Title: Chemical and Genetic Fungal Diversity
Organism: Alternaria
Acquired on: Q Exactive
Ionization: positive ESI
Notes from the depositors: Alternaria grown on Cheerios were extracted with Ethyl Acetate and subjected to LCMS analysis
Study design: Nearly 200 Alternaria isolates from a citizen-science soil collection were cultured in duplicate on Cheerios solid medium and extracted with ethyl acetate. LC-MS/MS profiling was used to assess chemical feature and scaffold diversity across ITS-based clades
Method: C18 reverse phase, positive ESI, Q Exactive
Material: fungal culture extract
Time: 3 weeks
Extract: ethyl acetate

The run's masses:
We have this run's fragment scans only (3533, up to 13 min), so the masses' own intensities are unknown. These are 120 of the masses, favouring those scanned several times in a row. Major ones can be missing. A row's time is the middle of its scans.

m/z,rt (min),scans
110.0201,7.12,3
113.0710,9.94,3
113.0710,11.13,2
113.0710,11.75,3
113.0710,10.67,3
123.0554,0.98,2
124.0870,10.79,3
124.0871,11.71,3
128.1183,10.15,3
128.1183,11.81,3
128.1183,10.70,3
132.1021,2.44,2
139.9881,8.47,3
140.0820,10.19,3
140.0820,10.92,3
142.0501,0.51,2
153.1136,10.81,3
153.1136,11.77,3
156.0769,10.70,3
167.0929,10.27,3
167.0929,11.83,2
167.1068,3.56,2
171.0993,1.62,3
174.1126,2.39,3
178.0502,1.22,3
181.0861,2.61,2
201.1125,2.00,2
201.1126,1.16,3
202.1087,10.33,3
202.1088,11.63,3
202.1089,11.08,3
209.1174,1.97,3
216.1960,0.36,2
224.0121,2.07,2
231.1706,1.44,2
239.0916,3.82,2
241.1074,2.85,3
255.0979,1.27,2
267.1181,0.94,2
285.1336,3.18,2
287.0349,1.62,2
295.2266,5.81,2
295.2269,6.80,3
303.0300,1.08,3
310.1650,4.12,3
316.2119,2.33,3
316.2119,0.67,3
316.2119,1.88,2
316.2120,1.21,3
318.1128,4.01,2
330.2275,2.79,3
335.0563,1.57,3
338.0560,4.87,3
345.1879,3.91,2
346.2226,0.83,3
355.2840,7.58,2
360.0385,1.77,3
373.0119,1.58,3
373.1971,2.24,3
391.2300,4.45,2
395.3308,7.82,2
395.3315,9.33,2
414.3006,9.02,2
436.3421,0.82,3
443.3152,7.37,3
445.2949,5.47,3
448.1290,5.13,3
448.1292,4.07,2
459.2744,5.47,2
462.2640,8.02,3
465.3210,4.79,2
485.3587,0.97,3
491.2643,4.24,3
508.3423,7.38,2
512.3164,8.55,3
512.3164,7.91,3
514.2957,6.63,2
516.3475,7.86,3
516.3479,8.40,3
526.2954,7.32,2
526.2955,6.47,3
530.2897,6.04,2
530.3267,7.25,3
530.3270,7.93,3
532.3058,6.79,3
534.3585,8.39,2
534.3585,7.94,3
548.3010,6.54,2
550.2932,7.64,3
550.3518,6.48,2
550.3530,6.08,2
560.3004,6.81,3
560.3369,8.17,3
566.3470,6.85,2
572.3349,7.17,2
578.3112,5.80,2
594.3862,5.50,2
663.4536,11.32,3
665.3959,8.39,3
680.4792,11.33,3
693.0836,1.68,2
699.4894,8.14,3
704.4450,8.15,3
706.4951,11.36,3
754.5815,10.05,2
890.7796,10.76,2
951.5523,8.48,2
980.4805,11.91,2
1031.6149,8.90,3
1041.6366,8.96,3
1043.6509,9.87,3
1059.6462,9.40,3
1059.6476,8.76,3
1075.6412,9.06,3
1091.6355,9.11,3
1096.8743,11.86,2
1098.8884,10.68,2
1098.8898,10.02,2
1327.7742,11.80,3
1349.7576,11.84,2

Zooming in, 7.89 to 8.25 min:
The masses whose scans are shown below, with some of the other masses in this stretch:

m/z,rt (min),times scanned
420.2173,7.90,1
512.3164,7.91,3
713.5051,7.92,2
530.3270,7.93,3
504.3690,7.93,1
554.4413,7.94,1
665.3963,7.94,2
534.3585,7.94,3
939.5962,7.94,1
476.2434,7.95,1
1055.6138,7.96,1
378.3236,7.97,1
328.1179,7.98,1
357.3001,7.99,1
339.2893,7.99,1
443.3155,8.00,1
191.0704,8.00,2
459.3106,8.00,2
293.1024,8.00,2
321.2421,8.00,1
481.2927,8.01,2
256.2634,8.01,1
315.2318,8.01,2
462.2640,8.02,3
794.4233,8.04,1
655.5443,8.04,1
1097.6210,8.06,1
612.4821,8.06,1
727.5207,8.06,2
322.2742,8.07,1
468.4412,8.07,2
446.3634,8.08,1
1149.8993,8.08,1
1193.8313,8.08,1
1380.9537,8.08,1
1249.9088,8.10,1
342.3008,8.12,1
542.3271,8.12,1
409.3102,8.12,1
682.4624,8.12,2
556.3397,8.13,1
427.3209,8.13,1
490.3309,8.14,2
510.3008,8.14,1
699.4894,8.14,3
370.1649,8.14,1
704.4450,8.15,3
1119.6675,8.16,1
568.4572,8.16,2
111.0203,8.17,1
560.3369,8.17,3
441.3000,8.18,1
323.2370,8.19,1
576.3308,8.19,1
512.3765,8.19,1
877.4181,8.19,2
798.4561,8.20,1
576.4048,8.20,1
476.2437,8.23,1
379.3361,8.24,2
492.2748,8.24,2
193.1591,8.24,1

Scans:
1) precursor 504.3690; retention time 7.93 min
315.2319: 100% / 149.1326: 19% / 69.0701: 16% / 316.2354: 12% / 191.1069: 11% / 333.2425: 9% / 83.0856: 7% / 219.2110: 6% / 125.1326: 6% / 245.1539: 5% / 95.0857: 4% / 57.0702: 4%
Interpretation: Fragment formulas: 315.2319 C21H31O2+, 191.1069 C12H15O2+, 149.1326 C11H17+, 69.0701 C5H9+. Likely formula C30H46O5 ([M+NH4]+, ion C30H50NO5+).

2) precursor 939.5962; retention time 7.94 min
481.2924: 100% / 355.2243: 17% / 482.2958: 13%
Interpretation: Likely formula C28H42O5 ([2M+Na]+, ion C56H84NaO10+). Class: Prenol lipids. This ion alone may not settle the call.

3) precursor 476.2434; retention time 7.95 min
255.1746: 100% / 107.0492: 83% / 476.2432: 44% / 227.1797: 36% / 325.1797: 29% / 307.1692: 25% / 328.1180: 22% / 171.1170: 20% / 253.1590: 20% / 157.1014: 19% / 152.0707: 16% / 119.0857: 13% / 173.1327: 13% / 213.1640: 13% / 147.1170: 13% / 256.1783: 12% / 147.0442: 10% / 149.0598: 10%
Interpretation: Fragment formulas: 328.1180 C18H18NO5+, 325.1797 C21H25O3+, 307.1692 C21H23O2+, 255.1746 C18H23O+, 227.1797 C17H23+, 107.0492 C7H7O+. The ion is C29H34NO5+.

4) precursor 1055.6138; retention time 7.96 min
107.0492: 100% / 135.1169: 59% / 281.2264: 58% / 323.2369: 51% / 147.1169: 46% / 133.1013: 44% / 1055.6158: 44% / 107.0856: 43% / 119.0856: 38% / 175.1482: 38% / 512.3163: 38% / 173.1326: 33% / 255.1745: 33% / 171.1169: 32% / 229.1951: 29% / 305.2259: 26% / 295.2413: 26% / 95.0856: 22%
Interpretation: Ion formula probably C68H83N2O8+. This ion alone may not settle the call.

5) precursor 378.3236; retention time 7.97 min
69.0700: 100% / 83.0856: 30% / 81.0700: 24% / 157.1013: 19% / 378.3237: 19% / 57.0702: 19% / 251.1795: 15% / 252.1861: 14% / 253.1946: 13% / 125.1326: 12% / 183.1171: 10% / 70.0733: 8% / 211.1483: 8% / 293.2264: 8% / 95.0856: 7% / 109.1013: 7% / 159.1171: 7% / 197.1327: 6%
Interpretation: Low-mass fragments fit 157.1013 C12H13+, 83.0856 C6H11+, 81.0700 C6H9+, 69.0700 C5H9+, 57.0702 C4H9+. No confident formula. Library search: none.

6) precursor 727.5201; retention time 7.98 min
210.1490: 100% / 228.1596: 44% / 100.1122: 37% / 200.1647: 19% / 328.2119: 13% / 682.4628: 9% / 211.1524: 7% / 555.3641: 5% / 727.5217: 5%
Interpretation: Fragment formulas: 682.4628 C36H64N3O9+, 328.2119 C17H30NO5+, 228.1596 C12H22NO3+, 210.1490 C12H20NO2+, 200.1647 C11H22NO2+, 100.1122 C6H14N+. Ion formula probably C38H71N4O9+.

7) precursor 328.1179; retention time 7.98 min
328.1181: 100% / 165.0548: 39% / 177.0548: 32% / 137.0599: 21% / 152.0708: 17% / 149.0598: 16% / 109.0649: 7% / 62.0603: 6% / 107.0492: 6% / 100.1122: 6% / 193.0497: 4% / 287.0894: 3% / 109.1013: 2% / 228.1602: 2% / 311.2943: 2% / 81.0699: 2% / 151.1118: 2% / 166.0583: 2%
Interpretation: Fragments: 177.0548 C10H9O3+, 165.0548 C9H9O3+, 137.0599 C8H9O2+. Likely formula C18H17NO5 ([M+H]+, ion C18H18NO5+).

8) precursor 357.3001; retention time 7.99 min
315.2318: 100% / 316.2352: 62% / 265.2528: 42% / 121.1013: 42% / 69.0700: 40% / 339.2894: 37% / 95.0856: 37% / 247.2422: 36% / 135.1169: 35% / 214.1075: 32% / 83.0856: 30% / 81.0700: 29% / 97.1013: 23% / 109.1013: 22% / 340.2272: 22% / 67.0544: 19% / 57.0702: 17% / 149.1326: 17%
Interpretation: Precursor loses H2O to 339.2894. Assigned ions: 339.2894 C21H39O3+, 265.2528 C18H33O+, 247.2422 C18H31+, 135.1169 C10H15+, 95.0856 C7H11+, 69.0700 C5H9+. The ion is C21H41O4+. Class: Glycerolipids.

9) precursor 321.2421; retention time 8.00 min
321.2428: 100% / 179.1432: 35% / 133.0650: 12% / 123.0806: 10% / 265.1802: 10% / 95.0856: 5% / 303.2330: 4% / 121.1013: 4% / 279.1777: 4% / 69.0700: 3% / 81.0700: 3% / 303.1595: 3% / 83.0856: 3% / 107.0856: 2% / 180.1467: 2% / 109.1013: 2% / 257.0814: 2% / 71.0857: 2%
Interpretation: Precursor loses C4H8 to 265.1802. Peaks explained: 179.1432 C12H19O+, 133.0650 C9H9O+. Tentatively the lipid FA 20:4;O (C20H32O3, [M+H]+).

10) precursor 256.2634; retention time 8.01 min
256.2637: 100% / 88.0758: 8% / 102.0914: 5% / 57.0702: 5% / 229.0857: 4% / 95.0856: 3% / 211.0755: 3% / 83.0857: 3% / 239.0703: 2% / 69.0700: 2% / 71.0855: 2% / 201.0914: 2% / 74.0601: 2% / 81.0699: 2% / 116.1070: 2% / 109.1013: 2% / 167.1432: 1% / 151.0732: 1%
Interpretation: Peaks explained: 102.0914 C5H12NO+, 95.0856 C7H11+, 88.0758 C4H10NO+, 83.0857 C6H11+, 69.0700 C5H9+, 57.0702 C4H9+. [M+H]+ of C16H33NO; a weak lead is Palmitamide, CCCCCCCCCCCCCCCC(N)=O or something close to it. Class: Fatty Acyls.

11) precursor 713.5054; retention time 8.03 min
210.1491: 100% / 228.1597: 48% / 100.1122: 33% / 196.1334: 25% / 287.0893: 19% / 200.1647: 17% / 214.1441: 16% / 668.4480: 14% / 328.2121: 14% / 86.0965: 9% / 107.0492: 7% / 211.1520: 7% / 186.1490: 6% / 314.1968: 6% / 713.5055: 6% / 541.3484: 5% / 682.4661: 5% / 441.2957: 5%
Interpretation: Precursor loses C2H7N to 668.4480. Tentative formulas, best first: C37H69N4O9+, score 0.78. Under C37H69N4O9+: fragments: 228.1597 C12H22NO3+, 210.1491 C12H20NO2+. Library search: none.

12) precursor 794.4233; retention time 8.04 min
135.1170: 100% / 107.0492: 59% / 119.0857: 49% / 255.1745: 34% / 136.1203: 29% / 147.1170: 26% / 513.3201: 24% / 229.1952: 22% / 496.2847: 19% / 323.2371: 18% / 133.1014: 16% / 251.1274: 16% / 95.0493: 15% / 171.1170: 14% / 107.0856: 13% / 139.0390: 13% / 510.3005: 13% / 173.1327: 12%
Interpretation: Low-mass fragments fit 147.1170 C11H15+, 135.1170 C10H15+, 133.1014 C10H13+, 119.0857 C9H11+, 107.0492 C7H7O+. No confident formula. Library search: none.

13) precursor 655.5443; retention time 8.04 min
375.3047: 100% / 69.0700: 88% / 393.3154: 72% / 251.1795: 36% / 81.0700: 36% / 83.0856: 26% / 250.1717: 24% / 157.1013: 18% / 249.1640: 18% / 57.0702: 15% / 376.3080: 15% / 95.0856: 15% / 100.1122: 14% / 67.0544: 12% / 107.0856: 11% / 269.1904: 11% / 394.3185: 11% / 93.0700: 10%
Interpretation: Low-mass fragments fit 157.1013 C12H13+, 83.0856 C6H11+, 81.0700 C6H9+, 69.0700 C5H9+, 57.0702 C4H9+. No confident formula. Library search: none.

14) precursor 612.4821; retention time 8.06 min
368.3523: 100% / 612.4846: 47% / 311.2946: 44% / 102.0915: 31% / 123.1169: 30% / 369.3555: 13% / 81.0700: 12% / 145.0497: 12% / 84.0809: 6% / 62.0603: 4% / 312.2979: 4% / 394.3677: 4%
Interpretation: Fragment formulas: 368.3523 C23H46NO2+, 311.2946 C20H39O2+, 123.1169 C9H15+, 102.0915 C5H12NO+. Ion formula probably C35H66NO7+.
Possible structures for C35H65NO7 [M+H]+ (probability): CCCCCCCCCCCCCCCCCC(=O)OCCN1C(C)(C)CC(OC(=O)CCC(=O)OCCO)CC1(C)C (in silico), p=20%; other, p=80%

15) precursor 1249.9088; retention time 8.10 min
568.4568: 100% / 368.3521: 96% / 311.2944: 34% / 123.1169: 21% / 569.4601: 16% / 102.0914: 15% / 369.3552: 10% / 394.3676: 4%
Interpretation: Low-mass fragments fit 123.1169 C9H15+, 102.0914 C5H12NO+. No confident formula. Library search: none.

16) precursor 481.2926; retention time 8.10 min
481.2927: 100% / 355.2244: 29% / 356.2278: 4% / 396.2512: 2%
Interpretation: Elutes with scan 2, and the two masses fit one molecule, C28H42O5, as [2M+Na]+ there and [M+Na]+ here. That would make the ion C28H42NaO5+.

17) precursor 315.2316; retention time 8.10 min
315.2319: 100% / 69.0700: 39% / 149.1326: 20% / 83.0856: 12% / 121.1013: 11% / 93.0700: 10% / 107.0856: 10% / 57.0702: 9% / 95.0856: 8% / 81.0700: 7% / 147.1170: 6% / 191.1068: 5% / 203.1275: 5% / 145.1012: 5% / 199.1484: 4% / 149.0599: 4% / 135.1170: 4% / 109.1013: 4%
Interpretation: Assigned product ions: 149.1326 C11H17+, 107.0856 C8H11+, 93.0700 C7H9+, 83.0856 C6H11+, 69.0700 C5H9+, 57.0702 C4H9+. The ion is C21H31O2+.

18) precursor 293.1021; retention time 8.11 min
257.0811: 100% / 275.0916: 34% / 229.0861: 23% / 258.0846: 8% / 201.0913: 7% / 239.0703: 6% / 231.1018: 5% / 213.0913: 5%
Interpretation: Fragments: 275.0916 C15H15O5+, 257.0811 C15H13O4+, 239.0703 C15H11O3+, 231.1018 C14H15O3+, 229.0861 C14H13O3+, 201.0913 C13H13O2+. C15H16O6, [M+H]+: Altenuene or an isomer (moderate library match). COc1cc(O)c2c(c1)C1=CC(O)C(O)CC1(C)OC2=O. Compound class: Organoheterocyclic compounds / Benzopyrans.

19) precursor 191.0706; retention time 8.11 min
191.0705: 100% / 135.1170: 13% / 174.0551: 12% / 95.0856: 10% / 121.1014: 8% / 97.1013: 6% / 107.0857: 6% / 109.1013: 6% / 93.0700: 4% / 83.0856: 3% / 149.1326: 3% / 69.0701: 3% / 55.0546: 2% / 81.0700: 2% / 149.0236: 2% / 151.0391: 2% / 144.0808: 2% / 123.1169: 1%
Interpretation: Precursor loses C3H6 to 149.0236. Ion formula probably C11H11O3+. Possibly formed in the source.

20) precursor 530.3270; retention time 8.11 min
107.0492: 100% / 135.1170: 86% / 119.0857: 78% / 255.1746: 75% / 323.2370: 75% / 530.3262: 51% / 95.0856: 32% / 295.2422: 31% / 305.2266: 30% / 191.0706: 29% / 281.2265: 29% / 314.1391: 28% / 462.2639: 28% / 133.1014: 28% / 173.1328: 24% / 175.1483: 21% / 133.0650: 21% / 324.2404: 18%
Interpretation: Fragments: 255.1746 C18H23O+, 135.1170 C10H15+, 119.0857 C9H11+, 107.0492 C7H7O+. The ion is C34H44NO4+.

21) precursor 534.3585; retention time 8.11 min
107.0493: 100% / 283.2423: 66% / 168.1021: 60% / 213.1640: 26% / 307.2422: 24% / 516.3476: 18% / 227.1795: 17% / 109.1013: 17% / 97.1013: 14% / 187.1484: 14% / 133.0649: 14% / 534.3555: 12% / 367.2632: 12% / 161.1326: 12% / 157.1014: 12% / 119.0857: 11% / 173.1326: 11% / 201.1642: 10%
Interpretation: Assigned product ions: 516.3476 C34H46NO3+, 307.2422 C23H31+, 283.2423 C21H31+, 213.1640 C16H21+, 168.1021 C9H14NO2+, 107.0493 C7H7O+. The ion is best explained as C34H48NO4+.

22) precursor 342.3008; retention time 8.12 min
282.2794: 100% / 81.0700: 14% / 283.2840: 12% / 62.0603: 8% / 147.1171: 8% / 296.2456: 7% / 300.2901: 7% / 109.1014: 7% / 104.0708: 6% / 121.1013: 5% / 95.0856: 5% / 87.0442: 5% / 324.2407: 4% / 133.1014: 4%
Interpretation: Likely formula C20H39NO3 ([M+H]+, ion C20H40NO3+).
Possible structures for C20H39NO3 [M+H]+ (probability): 2-(hexadecanoylamino)ethyl acetate, CCCCCCCCCCCCCCCC(=O)NCCOC(C)=O, p=25%; other, p=75%

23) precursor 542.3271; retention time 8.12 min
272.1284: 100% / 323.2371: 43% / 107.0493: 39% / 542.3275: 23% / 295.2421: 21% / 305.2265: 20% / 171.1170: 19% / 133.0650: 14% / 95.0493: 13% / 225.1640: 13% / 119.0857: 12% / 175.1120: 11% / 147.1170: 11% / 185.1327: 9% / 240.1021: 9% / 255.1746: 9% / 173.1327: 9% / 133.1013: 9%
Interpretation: Assigned ions: 323.2371 C23H31O+, 272.1284 C16H18NO3+, 107.0493 C7H7O+. Ion formula probably C35H44NO4+.

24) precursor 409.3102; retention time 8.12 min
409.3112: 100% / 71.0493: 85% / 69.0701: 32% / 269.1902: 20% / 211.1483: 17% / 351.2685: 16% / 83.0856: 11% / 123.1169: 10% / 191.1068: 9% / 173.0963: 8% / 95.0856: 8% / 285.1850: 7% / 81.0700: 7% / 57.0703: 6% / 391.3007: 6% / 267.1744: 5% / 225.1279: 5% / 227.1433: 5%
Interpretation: Assigned ions: 269.1902 C19H25O+, 71.0493 C4H7O+, 69.0701 C5H9+. The ion is C28H41O2+. Class: Steroids and steroid derivatives.

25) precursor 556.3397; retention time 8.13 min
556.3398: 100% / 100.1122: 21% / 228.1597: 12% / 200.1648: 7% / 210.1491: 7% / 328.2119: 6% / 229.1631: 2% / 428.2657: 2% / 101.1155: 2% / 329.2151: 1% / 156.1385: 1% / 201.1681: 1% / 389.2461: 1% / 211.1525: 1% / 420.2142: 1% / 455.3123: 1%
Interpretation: Low-mass fragments fit 156.1385 C9H18NO+, 100.1122 C6H14N+. No confident formula. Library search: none.

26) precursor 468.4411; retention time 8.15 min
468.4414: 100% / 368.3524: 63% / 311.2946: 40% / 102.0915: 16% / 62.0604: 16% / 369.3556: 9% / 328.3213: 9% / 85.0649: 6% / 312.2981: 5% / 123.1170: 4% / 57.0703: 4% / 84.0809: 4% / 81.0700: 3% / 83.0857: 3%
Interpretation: Assigned product ions: 368.3524 C23H46NO2+, 328.3213 C20H42NO2+, 311.2946 C20H39O2+, 102.0915 C5H12NO+, 85.0649 C5H9O+, 62.0604 C2H8NO+. Likely CCCCCCCCCCCCCCCCCC(=O)OCCN1C(C)(C)CC(O)CC1(C)C or a close isomer (C29H57NO3, [M+H]+). Class: Fatty Acyls.

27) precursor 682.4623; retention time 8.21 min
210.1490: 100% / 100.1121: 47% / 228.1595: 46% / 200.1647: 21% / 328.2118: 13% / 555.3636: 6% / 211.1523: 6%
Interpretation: Fragment formulas: 210.1490 C12H20NO2+, 100.1121 C6H14N+. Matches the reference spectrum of Enniatin A. Formula C36H63N3O9, ion [M+H]+, structure CCC(C)C1C(=O)OC(C(C)C)C(=O)N(C)C(C(C)CC)C(=O)OC(C(C)C)C(=O)N(C)C(C(C)CC)C(=O)OC(C(C)C)C(=O)N1C. A positional isomer or stereoisomer could give the same spectrum.

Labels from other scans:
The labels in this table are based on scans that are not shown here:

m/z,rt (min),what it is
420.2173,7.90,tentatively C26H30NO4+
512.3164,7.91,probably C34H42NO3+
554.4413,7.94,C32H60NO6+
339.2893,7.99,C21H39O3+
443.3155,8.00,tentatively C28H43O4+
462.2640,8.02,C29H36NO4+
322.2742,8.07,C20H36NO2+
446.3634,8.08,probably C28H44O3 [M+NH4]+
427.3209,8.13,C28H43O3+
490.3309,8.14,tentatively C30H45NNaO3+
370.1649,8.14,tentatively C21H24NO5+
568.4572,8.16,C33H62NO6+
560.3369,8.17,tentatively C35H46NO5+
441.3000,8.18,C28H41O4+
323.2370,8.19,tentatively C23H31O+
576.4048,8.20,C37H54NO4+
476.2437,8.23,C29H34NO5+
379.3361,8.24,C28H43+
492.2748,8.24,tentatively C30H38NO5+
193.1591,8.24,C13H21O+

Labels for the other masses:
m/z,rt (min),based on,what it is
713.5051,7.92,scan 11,unknown
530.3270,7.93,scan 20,C34H44NO4+
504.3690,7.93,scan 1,probably C30H46O5 [M+NH4]+
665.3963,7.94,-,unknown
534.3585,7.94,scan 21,C34H48NO4+
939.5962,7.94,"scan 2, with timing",probably [2M+Na]+ of the molecule that gives 481.2927 (C28H42O5)
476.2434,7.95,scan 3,C29H34NO5+
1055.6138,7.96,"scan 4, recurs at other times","tentatively C68H83N2O8+ (perhaps background, or a peak's tail)"
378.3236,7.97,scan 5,unknown
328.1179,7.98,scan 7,probably C18H17NO5 [M+H]+
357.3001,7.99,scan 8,C21H41O4+
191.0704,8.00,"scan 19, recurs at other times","tentatively C11H11O3+ (perhaps background, or a peak's tail)"
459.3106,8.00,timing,probably [M+H]+ of the molecule that gives 481.2927 (C28H42O5)
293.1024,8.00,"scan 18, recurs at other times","tentatively Altenuene or an isomer, C15H16O6 [M+H]+ (perhaps background, or a peak's tail)"
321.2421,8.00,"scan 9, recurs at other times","tentatively FA 20:4;O, C20H32O3 [M+H]+ (perhaps background, or a peak's tail)"
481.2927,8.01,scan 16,probably C28H42O5 [M+Na]+
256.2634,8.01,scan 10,"tentatively Palmitamide or an isomer, C16H33NO [M+H]+, usually a lab contaminant"
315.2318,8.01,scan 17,C21H31O2+
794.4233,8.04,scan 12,unknown
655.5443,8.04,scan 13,unknown
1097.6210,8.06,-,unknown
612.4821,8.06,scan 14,tentatively C35H66NO7+
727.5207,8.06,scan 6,tentatively C38H71N4O9+
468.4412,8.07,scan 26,"likely CCCCCCCCCCCCCCCCCC(=O)OCCN1C(C)(C)CC(O)CC1(C)C or an isomer, C29H57NO3 [M+H]+, usually a lab contaminant"
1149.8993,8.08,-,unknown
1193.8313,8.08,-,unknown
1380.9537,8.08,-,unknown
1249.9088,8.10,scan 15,unknown
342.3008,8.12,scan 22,probably C20H39NO3 [M+H]+
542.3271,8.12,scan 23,tentatively C35H44NO4+
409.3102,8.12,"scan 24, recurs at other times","C28H41O2+ (perhaps background, or a peak's tail)"
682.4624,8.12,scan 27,"putatively Enniatin A or an isomer, C36H63N3O9 [M+H]+"
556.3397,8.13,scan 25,unknown
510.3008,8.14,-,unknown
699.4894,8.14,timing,probably [M+NH4]+ of the molecule that gives 682.4624 (putatively Enniatin A or an isomer)
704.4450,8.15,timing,probably [M+Na]+ of the molecule that gives 682.4624 (putatively Enniatin A or an isomer)
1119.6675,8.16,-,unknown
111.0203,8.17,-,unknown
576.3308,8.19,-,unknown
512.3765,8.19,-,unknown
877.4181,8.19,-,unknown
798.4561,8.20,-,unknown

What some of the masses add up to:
- At 8.01 min, 3 masses probably come from one molecule, C28H42O5: 481.2927 [M+Na]+, 459.3106 [M+H]+ and 939.5962 [2M+Na]+.
- At 8.12 min, 3 masses probably come from one molecule, putatively Enniatin A or an isomer (C36H63N3O9): 682.4624 [M+H]+, 704.4450 [M+Na]+ and 699.4894 [M+NH4]+.